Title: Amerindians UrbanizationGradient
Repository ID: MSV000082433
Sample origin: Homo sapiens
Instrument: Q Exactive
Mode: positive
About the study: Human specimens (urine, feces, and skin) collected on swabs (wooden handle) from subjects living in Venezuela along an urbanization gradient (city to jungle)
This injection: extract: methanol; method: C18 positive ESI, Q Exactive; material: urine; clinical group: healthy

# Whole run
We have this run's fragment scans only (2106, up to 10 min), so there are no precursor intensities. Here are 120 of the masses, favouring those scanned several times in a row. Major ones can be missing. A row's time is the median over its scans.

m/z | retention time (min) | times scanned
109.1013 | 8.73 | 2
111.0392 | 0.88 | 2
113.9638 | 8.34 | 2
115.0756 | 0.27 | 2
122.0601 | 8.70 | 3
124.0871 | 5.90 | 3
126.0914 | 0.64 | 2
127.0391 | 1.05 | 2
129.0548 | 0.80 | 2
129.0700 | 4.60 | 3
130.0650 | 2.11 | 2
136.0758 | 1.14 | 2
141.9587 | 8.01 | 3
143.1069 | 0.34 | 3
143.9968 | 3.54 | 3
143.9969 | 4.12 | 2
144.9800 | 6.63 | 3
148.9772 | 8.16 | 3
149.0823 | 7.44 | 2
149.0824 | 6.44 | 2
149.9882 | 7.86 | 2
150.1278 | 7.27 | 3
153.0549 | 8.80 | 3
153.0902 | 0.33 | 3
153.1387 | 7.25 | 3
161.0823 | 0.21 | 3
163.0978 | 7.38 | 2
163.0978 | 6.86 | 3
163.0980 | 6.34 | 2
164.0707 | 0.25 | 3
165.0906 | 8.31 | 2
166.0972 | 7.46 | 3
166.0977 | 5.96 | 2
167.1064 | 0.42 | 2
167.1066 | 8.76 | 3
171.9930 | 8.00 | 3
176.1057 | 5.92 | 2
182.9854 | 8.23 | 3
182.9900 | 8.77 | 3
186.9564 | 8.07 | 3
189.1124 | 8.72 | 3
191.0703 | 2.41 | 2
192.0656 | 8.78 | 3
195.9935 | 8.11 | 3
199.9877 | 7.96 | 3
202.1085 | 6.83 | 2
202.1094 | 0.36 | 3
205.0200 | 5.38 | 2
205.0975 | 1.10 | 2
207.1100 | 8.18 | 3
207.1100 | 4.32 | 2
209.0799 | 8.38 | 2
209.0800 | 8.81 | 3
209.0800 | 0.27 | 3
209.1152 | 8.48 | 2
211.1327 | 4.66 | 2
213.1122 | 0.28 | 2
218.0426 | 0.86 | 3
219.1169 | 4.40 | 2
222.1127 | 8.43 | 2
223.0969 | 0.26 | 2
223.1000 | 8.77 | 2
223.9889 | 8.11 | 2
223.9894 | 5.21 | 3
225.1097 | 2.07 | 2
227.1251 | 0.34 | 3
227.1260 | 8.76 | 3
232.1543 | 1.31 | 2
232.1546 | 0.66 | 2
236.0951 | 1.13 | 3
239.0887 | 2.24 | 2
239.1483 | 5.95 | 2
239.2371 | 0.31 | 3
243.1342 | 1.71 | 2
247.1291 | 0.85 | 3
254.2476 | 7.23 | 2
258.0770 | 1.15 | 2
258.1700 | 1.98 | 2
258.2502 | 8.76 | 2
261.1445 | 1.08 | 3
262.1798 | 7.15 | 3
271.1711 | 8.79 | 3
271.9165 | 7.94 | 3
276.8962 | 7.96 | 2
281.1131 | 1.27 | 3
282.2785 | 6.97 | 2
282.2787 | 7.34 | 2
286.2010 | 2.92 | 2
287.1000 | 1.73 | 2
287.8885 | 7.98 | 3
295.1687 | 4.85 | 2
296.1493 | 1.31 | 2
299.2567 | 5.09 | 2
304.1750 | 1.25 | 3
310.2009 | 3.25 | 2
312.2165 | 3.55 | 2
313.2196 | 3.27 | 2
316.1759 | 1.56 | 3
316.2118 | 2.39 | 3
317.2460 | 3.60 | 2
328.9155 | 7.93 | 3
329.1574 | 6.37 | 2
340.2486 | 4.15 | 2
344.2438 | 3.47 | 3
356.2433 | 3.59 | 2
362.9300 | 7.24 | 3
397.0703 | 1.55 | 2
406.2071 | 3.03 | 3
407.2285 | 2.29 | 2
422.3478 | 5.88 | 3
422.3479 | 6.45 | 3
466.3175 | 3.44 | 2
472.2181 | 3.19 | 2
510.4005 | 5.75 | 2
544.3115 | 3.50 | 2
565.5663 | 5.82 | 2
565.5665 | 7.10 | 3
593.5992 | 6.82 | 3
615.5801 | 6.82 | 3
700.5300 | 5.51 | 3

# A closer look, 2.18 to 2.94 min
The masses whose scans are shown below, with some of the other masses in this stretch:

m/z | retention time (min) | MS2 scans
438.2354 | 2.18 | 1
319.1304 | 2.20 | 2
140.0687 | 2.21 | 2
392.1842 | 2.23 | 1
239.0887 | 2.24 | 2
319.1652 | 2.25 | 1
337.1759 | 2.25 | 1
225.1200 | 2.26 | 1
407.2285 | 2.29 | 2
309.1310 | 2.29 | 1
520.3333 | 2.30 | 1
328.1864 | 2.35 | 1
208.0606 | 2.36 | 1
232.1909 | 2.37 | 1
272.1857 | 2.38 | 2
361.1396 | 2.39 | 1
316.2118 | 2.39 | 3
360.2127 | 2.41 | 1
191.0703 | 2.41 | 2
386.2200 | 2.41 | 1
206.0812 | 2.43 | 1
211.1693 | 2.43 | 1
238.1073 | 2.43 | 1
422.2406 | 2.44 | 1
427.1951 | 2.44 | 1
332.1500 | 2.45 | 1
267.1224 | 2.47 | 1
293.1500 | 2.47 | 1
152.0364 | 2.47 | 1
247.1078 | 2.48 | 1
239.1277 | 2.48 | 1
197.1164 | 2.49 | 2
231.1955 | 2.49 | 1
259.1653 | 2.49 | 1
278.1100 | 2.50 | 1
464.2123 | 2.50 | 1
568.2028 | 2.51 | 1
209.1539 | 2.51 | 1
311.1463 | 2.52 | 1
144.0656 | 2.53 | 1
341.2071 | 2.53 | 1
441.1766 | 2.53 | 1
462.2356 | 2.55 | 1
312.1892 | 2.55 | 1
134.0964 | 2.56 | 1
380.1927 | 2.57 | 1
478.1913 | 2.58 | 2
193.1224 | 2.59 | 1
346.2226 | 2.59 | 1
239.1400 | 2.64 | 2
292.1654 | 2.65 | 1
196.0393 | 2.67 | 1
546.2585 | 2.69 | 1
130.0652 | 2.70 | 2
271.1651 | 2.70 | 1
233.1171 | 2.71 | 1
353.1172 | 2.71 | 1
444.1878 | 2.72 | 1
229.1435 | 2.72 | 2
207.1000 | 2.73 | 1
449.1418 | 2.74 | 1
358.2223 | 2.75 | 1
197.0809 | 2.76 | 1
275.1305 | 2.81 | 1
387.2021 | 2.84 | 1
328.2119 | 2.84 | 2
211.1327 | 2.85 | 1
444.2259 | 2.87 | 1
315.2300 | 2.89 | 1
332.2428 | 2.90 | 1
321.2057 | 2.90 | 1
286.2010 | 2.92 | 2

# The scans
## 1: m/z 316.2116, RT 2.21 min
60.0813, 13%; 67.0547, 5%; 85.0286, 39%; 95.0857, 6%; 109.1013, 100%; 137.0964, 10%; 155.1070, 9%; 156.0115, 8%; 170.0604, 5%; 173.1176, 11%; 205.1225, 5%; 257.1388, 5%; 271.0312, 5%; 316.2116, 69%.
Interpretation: Tentatively the lipid CAR 9:1;O (C16H29NO5, [M+H]+). Confidence 0.68.
Assigned peaks:
- m/z 60.0813 C3H10N+
- m/z 67.0547 C5H7+
- m/z 85.0286 C4H5O2+
- m/z 95.0857 C7H11+
- m/z 109.1013 C8H13+
- m/z 137.0964 C9H13O+
- m/z 155.1070 C9H15O2+
- m/z 173.1176 C9H17O3+
- m/z 205.1225 C13H17O2+
- m/z 257.1388 C13H21O5+ (loss of C3H9N)
- m/z 316.2116 precursor

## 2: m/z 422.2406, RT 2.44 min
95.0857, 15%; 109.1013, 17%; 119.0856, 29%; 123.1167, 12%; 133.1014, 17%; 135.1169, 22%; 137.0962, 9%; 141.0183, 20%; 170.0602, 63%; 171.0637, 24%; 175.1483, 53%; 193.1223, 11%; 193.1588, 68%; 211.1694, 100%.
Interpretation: Best ion formula, uncertain: C19H36NO9+. Another ion of the same compound would help confirm this. Confidence 0.87.
Assigned peaks:
- m/z 95.0857 C7H11+
- m/z 109.1013 C8H13+
- m/z 119.0856 C9H11+
- m/z 123.1167 C9H15+
- m/z 133.1014 C10H13+
- m/z 135.1169 C10H15+
- m/z 137.0962 C9H13O+
- m/z 141.0183 C6H5O4+
- m/z 170.0602 C11H8NO+
- m/z 175.1483 C13H19+
- m/z 193.1223 C12H17O2+
- m/z 193.1588 C13H21O+
- m/z 211.1694 C13H23O2+

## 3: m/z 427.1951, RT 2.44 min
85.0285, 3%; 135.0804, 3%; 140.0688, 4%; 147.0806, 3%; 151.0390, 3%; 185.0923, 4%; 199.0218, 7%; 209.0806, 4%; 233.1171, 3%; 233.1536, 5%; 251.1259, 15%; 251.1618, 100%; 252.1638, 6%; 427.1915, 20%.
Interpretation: C19H32NaO9+; most likely C19H32O9 as [M+Na]+. No structure assigned. Confidence 0.95.
Assigned peaks:
- m/z 199.0218 C6H8NaO6+
- m/z 233.1536 C15H21O2+
- m/z 251.1259 C12H20NaO4+
- m/z 251.1618 C13H24NaO3+
- m/z 427.1915 precursor

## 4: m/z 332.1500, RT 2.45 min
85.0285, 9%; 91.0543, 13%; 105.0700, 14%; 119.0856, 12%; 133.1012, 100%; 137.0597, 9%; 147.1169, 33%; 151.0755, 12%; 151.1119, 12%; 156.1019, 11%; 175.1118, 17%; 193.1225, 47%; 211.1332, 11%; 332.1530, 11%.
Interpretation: Formula C18H21NO5 ([M+H]+), rings plus double bonds: 9. No structure assigned.
Assigned peaks:
- m/z 85.0285 C4H5O2+
- m/z 91.0543 C7H7+
- m/z 105.0700 C8H9+
- m/z 119.0856 C9H11+
- m/z 133.1012 C10H13+
- m/z 137.0597 C8H9O2+
- m/z 147.1169 C11H15+
- m/z 151.0755 C9H11O2+
- m/z 151.1119 C10H15O+
- m/z 156.1019 C8H14NO2+
- m/z 175.1118 C12H15O+
- m/z 193.1225 C12H17O2+
- m/z 211.1332 C12H19O3+
- m/z 332.1530 precursor

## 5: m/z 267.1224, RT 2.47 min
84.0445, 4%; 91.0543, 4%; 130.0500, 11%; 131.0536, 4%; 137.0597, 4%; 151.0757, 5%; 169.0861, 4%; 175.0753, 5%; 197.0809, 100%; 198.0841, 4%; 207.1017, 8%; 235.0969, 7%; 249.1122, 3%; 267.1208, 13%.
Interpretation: [M+H]+ of C14H18O5; best candidate, uncertain: COC1=C(OC)C(=O)C(CCC(C)C=O)=C(C)C1=O. Confidence 0.60.
Candidates for C14H18O5 [M+H]+, with the chance of each:
- COC1=C(OC)C(=O)C(CCC(C)C=O)=C(C)C1=O, p=60%
- something else, p=40%
Assigned peaks:
- m/z 151.0757 C9H11O2+
- m/z 175.0753 C11H11O2+ (loss of C3H8O3)
- m/z 197.0809 C10H13O4+ (loss of C4H6O)
- m/z 207.1017 C12H15O3+ (loss of C2H4O2)
- m/z 235.0969 C13H15O4+ (loss of CH4O)
- m/z 267.1208 precursor

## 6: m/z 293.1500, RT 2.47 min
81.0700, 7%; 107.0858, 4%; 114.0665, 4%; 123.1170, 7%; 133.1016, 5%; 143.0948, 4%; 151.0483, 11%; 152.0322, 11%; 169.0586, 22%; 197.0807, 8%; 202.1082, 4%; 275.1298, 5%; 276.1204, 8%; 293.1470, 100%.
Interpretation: Small ions: 133.1016 C10H13+, 123.1170 C9H15+, 107.0858 C8H11+, 81.0700 C6H9+.

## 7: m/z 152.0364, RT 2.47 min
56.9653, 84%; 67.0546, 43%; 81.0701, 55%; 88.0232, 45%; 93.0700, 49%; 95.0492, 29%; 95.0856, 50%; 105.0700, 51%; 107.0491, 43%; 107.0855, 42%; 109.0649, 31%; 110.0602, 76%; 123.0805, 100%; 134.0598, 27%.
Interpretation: Not annotated.

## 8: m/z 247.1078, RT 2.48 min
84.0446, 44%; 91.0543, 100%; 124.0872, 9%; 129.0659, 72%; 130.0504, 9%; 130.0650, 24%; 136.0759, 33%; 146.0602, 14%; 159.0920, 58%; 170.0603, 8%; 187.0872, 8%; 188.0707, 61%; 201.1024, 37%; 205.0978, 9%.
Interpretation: [M+H]+ of C13H14N2O3; a weak lead is N-Acetyltryptophan, CC(=O)NC(Cc1c[nH]c2ccccc12)C(=O)O or something close to it. Confidence 0.59.
Assigned peaks:
- m/z 84.0446 C4H6NO+
- m/z 91.0543 C7H7+
- m/z 129.0659 C5H9N2O2+
- m/z 130.0504 C5H8NO3+
- m/z 130.0650 C9H8N+
- m/z 136.0759 C8H10NO+
- m/z 146.0602 C9H8NO+
- m/z 159.0920 C10H11N2+ (loss of C3H4O3)
- m/z 170.0603 C11H8NO+ (loss of C2H7NO2)
- m/z 187.0872 C11H11N2O+ (loss of C2H4O2)
- m/z 188.0707 C11H10NO2+ (loss of C2H5NO)
- m/z 201.1024 C12H13N2O+ (loss of CH2O2)
- m/z 205.0978 C11H13N2O2+ (loss of C2H2O)

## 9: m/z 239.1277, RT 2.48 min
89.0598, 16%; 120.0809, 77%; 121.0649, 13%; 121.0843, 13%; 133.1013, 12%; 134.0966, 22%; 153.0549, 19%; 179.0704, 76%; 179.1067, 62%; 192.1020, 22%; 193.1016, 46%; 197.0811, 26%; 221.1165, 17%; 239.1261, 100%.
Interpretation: Neutral losses: H2O to 221.1165, C3H6 to 197.0811, C2H4O2 to 179.1067. Small ions: 153.0549 C8H9O3+, 134.0966 C9H12N+, 133.1013 C10H13+, 120.0809 C8H10N+, 89.0598 C4H9O2+. Possible markers: 120.0809 (phenylalanine immonium), 89.0598 (polyethylene glycol unit).

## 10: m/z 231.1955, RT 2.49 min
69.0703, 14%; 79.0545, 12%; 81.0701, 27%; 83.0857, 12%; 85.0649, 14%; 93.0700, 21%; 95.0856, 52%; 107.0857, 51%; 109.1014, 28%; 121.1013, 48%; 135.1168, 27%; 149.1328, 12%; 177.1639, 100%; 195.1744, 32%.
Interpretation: C13H27O3+; most likely C13H26O3 as [M+H]+. No structure assigned. Confidence 0.96.
Assigned peaks:
- m/z 69.0703 C5H9+
- m/z 79.0545 C6H7+
- m/z 81.0701 C6H9+
- m/z 83.0857 C6H11+
- m/z 85.0649 C5H9O+
- m/z 93.0700 C7H9+
- m/z 95.0856 C7H11+
- m/z 107.0857 C8H11+
- m/z 109.1014 C8H13+
- m/z 121.1013 C9H13+
- m/z 135.1168 C10H15+
- m/z 149.1328 C11H17+
- m/z 177.1639 C13H21+ (loss of 3 H2O)
- m/z 195.1744 C13H23O+ (loss of 2 H2O)

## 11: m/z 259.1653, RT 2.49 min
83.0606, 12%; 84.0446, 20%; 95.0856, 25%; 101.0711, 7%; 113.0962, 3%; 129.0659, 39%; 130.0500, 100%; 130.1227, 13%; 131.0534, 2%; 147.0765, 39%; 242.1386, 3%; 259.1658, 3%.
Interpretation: [M+H]+ of C12H22N2O4; a weak lead is 4-methylhexanoylglutamine, CCC(C)CCC(=O)NC(CCC(N)=O)C(=O)O or something close to it. Confidence 0.53. Likely class: Carboxylic acids and derivatives.
Assigned peaks:
- m/z 83.0606 C4H7N2+
- m/z 84.0446 C4H6NO+
- m/z 95.0856 C7H11+
- m/z 101.0711 C4H9N2O+
- m/z 129.0659 C5H9N2O2+
- m/z 130.0500 C5H8NO3+
- m/z 130.1227 C7H16NO+
- m/z 147.0765 C5H11N2O3+
- m/z 259.1658 precursor

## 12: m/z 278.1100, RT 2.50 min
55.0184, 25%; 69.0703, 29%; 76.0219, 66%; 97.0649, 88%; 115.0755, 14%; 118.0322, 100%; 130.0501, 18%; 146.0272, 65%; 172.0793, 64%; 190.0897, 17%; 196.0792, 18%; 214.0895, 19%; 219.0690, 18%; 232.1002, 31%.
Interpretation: Small ions: 130.0501 C5H8NO3+, 69.0703 C5H9+, 55.0184 C3H3O+.

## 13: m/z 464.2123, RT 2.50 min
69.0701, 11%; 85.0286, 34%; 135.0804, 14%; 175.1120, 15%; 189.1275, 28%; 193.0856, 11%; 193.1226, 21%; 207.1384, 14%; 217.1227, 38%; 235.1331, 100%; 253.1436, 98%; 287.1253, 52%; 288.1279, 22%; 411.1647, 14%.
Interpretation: Small ions: 85.0286 C4H5O2+, 69.0701 C5H9+.

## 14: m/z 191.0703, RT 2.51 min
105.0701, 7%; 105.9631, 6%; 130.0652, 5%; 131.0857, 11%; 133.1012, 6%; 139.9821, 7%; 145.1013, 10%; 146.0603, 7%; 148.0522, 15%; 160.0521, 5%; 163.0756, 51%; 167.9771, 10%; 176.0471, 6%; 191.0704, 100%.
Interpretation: [M+H-H2O]+ of C11H12O4; a weak lead is 3,4-Dimethoxycinnamic acid, COc1ccc(C=CC(=O)O)cc1OC or something close to it. Confidence 0.62.
Candidates for C11H12O4 [M+H-H2O]+, with the chance of each:
- 3,4-Dimethoxycinnamic acid, COc1ccc(C=CC(=O)O)cc1OC, p=43%
- 3,5-Dimethoxycinnamic acid, COc1cc(C=CC(=O)O)cc(OC)c1, p=3%
- something else, p=54%
Assigned peaks:
- m/z 105.0701 C8H9+ (loss of C3H2O3)
- m/z 148.0522 C9H8O2+•
- m/z 160.0521 C10H8O2+•
- m/z 163.0756 C10H11O2+ (loss of CO)
- m/z 176.0471 C10H8O3+•
- m/z 191.0704 precursor

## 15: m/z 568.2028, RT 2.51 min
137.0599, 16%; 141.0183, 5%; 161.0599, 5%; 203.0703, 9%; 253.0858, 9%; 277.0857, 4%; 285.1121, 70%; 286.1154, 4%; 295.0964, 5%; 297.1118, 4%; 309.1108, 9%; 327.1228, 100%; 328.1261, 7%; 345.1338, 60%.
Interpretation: C26H34NO13+; most likely C26H30O13 as [M+NH4]+. No structure assigned. Confidence 0.98.
Assigned peaks:
- m/z 137.0599 C8H9O2+
- m/z 141.0183 C6H5O4+
- m/z 161.0599 C10H9O2+
- m/z 203.0703 C12H11O3+
- m/z 253.0858 C16H13O3+
- m/z 277.0857 C18H13O3+
- m/z 285.1121 C17H17O4+
- m/z 295.0964 C18H15O4+
- m/z 297.1118 C18H17O4+
- m/z 309.1108 C19H17O4+
- m/z 327.1228 C19H19O5+
- m/z 345.1338 C19H21O6+

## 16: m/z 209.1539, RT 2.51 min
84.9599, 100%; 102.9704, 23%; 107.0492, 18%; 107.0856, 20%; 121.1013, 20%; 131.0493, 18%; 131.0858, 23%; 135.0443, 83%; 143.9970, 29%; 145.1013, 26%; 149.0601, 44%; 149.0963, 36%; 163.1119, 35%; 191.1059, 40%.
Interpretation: Composition C13H21O2+; not identified further. Confidence 0.99.
Assigned peaks:
- m/z 107.0492 C7H7O+
- m/z 107.0856 C8H11+
- m/z 121.1013 C9H13+ (loss of C4H8O2)
- m/z 131.0858 C10H11+
- m/z 145.1013 C11H13+
- m/z 149.0963 C10H13O+ (loss of C3H8O)
- m/z 163.1119 C11H15O+ (loss of C2H6O)

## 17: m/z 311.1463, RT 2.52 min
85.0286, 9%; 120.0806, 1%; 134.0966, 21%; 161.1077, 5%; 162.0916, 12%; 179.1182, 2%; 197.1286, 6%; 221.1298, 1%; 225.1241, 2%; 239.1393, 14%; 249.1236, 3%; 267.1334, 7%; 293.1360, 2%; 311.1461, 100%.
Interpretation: Best ion formula, uncertain: C14H24NaO6+. This scan alone may not settle the call.

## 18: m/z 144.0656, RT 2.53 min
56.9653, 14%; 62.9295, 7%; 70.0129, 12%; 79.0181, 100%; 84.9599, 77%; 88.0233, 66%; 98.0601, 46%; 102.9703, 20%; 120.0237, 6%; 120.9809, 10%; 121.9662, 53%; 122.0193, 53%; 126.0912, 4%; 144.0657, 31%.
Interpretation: C6H10NO3+; most likely C6H9NO3 as [M+H]+. No structure assigned. Much of the strong signal is not assigned to this ion.

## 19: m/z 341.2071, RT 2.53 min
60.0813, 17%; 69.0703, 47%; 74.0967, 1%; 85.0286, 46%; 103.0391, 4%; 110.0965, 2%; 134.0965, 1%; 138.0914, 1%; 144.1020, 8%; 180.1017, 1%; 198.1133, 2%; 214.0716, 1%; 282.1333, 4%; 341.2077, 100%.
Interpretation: Best ion formula, uncertain: C17H29N2O5+. This scan alone may not settle the call. Confidence 0.72.
Assigned peaks:
- m/z 60.0813 C3H10N+
- m/z 69.0703 C5H9+
- m/z 85.0286 C4H5O2+
- m/z 103.0391 C4H7O3+
- m/z 144.1020 C7H14NO2+
- m/z 198.1133 C10H16NO3+
- m/z 282.1333 C14H20NO5+ (loss of C3H9N)
- m/z 341.2077 precursor

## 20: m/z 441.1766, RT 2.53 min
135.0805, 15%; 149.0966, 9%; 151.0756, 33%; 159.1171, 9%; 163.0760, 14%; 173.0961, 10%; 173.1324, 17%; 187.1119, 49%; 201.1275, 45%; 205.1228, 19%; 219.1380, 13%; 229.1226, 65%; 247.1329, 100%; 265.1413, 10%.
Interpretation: C21H29O10+; most likely C21H28O10 as [M+H]+. No structure assigned. Confidence 0.97.
Assigned peaks:
- m/z 135.0805 C9H11O+
- m/z 149.0966 C10H13O+
- m/z 151.0756 C9H11O2+
- m/z 159.1171 C12H15+
- m/z 163.0760 C10H11O2+
- m/z 173.0961 C12H13O+
- m/z 173.1324 C13H17+
- m/z 187.1119 C13H15O+
- m/z 201.1275 C14H17O+
- m/z 205.1228 C13H17O2+
- m/z 219.1380 C14H19O2+
- m/z 229.1226 C15H17O2+
- m/z 247.1329 C15H19O3+

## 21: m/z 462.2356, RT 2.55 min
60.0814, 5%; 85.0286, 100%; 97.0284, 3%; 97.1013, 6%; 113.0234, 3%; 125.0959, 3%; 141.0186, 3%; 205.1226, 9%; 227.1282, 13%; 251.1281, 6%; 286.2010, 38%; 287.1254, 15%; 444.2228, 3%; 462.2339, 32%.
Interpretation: C21H36NO10+; most likely C21H35NO10 as [M+H]+. No structure assigned. Confidence 0.85.
Assigned peaks:
- m/z 60.0814 C3H10N+
- m/z 85.0286 C4H5O2+
- m/z 97.1013 C7H13+
- m/z 205.1226 C13H17O2+
- m/z 227.1282 C12H19O4+
- m/z 251.1281 C14H19O4+
- m/z 286.2010 C15H28NO4+
- m/z 462.2339 precursor

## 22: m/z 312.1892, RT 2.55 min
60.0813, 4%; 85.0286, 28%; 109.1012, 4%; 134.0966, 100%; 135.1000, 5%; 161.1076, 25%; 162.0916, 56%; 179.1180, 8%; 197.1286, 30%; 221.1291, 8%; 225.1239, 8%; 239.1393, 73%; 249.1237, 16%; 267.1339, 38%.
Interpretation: Small ions: 85.0286 C4H5O2+. Possible markers: 85.0286 (the acylcarnitine marker).

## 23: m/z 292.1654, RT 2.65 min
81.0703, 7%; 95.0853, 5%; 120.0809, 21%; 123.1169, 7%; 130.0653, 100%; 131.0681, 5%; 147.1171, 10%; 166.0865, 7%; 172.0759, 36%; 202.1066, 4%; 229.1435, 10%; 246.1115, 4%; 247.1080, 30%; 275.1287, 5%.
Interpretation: Composition C15H22N3O3+; not identified further. Confidence 0.98.
Candidates for C15H18N2O3 [M+NH4]+, with the chance of each:
- 4-[3-(1H-indol-3-yl)propanoylamino]butanoic acid, O=C(O)CCCNC(=O)CCc1c[nH]c2ccccc12 (in silico), p=10%
- ethyl 2-[3-(1H-indol-3-yl)propanoylamino]acetate, CCOC(=O)CNC(=O)CCc1c[nH]c2ccccc12, p=3%
- something else, p=87%
Assigned peaks:
- m/z 81.0703 C6H9+
- m/z 95.0853 C7H11+
- m/z 120.0809 C8H10N+
- m/z 123.1169 C9H15+
- m/z 130.0653 C9H8N+
- m/z 147.1171 C11H15+
- m/z 166.0865 C9H12NO2+
- m/z 172.0759 C11H10NO+
- m/z 246.1115 C14H16NO3+ (loss of CH6N2)
- m/z 247.1080 C13H15N2O3+ (loss of C2H7N)

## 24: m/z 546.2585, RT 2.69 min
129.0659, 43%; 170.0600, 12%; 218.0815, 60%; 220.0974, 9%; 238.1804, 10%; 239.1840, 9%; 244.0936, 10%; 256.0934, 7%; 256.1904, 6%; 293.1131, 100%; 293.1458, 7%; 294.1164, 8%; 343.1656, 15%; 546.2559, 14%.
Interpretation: Small ions: 129.0659 C5H9N2O2+.

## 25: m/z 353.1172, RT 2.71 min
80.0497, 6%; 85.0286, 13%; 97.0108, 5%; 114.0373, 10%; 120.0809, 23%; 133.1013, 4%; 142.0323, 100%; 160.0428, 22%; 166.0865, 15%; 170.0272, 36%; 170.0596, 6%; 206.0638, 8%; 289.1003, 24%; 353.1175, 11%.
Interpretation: Composition C16H21N2O5S+; not identified further. Confidence 0.95.
Candidates for C16H22N2O6S [M+H-H2O]+, with the chance of each:
- O=C(O)CCC(O)NC(CS)C(=O)NC(Cc1ccccc1)C(=O)O (in silico), p=13%
- something else, p=87%
Assigned peaks:
- m/z 80.0497 C5H6N+
- m/z 85.0286 C4H5O2+
- m/z 97.0108 C5H5S+
- m/z 114.0373 C5H8NS+
- m/z 120.0809 C8H10N+
- m/z 133.1013 C10H13+
- m/z 142.0323 C6H8NOS+
- m/z 160.0428 C6H10NO2S+
- m/z 166.0865 C9H12NO2+
- m/z 170.0272 C7H8NO2S+
- m/z 170.0596 C11H8NO+
- m/z 206.0638 C11H12NOS+
- m/z 289.1003 C15H17N2O2S+ (loss of CH2O2 + H2O)
- m/z 353.1175 precursor

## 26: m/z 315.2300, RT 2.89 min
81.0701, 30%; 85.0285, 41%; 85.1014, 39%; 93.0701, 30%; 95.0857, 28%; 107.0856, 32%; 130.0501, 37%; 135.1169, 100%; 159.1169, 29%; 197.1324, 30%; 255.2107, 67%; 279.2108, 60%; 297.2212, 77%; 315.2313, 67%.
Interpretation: Best ion formula, uncertain: C19H32NaO2+. Confidence 0.86.
Assigned peaks:
- m/z 81.0701 C6H9+
- m/z 85.0285 C4H5O2+
- m/z 85.1014 C6H13+
- m/z 93.0701 C7H9+
- m/z 95.0857 C7H11+
- m/z 107.0856 C8H11+
- m/z 135.1169 C10H15+
- m/z 159.1169 C12H15+
- m/z 255.2107 C19H27+
- m/z 315.2313 precursor

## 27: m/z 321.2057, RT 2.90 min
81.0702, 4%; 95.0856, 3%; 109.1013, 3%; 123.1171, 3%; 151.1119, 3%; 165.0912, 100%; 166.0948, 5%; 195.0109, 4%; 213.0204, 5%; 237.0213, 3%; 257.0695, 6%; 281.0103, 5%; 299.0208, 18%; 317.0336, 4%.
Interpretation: C19H29O4+; most likely C19H28O4 as [M+H]+. No structure assigned. This scan alone may not settle the call. Confidence 0.83.
Assigned peaks:
- m/z 81.0702 C6H9+
- m/z 165.0912 C10H13O2+

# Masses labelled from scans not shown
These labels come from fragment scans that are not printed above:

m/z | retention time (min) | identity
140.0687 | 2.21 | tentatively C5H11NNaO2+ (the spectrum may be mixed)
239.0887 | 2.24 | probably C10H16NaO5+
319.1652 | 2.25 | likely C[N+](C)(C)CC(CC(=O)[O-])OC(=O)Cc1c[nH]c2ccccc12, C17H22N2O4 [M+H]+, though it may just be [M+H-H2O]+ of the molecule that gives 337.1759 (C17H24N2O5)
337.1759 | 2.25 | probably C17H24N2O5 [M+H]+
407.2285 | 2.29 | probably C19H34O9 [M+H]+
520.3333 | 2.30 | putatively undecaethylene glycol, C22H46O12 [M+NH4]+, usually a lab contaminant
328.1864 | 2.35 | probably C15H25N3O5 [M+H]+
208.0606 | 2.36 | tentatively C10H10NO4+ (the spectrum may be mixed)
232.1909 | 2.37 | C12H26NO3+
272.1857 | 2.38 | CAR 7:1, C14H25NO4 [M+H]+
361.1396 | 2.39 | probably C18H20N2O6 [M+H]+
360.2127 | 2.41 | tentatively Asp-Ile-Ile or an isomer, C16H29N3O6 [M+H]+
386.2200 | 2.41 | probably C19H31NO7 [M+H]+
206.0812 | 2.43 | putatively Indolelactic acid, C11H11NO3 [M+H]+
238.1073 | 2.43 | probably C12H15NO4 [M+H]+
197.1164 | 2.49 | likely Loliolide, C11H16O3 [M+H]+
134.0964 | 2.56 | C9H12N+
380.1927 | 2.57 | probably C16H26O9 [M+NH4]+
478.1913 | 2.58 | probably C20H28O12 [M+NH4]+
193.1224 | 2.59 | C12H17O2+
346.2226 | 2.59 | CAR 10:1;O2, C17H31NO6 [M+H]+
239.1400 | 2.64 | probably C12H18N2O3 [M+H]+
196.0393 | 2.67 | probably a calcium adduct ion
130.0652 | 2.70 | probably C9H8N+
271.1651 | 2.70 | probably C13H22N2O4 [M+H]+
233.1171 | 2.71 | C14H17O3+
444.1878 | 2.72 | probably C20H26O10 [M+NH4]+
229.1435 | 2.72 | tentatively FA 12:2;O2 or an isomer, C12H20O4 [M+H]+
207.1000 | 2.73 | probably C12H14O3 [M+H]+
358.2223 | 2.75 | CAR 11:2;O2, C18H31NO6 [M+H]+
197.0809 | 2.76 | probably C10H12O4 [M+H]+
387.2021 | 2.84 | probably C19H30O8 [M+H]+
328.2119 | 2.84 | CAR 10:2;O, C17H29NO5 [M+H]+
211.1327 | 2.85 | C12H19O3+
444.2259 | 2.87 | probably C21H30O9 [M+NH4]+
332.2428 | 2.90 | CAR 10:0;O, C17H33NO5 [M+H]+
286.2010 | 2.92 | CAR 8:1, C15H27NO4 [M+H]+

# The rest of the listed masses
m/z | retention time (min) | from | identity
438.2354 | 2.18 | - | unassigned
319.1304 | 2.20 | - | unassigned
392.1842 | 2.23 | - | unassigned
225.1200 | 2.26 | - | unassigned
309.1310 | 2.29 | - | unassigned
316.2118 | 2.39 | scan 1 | tentatively CAR 9:1;O, C16H29NO5 [M+H]+
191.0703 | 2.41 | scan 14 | tentatively 3,4-Dimethoxycinnamic acid or an isomer, C11H12O4 [M+H-H2O]+
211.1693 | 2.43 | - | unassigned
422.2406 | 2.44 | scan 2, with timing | probably [M+NH4]+ of the molecule that gives 427.1951 (C19H32O9)
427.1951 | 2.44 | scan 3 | probably C19H32O9 [M+Na]+
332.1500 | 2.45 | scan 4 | probably C18H21NO5 [M+H]+
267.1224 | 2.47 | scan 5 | tentatively COC1=C(OC)C(=O)C(CCC(C)C=O)=C(C)C1=O, C14H18O5 [M+H]+
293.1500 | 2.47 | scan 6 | unassigned
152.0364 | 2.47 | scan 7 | unassigned
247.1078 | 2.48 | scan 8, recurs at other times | tentatively N-Acetyltryptophan or an isomer, C13H14N2O3 [M+H]+ (perhaps background, or a peak's tail)
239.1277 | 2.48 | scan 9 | unassigned
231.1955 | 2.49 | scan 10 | probably C13H26O3 [M+H]+
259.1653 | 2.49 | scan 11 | tentatively 4-methylhexanoylglutamine or an isomer, C12H22N2O4 [M+H]+
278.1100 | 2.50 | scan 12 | unassigned
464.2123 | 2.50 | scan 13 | unassigned
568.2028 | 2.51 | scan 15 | probably C26H30O13 [M+NH4]+
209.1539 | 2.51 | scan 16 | C13H21O2+
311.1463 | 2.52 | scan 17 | tentatively C14H24NaO6+
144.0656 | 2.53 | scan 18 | probably C6H9NO3 [M+H]+ (the spectrum may be mixed)
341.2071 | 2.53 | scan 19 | tentatively C17H29N2O5+
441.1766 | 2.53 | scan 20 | probably C21H28O10 [M+H]+
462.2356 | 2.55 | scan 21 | probably C21H35NO10 [M+H]+
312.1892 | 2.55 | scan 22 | unassigned
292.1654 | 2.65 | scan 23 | C15H22N3O3+
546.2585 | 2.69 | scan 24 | unassigned
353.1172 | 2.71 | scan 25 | C16H21N2O5S+
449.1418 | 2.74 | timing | probably [M+Na]+ of the molecule that gives 444.1878 (C20H26O10)
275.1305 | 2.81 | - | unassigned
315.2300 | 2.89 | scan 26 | tentatively C19H32NaO2+
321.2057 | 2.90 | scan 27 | probably C19H28O4 [M+H]+

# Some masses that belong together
- At 2.44 min, 2 masses probably come from one molecule, C19H32O9: 427.1951 [M+Na]+ and 422.2406 [M+NH4]+.
- At 2.72 min, 2 masses probably come from one molecule, C20H26O10: 444.1878 [M+NH4]+ and 449.1418 [M+Na]+.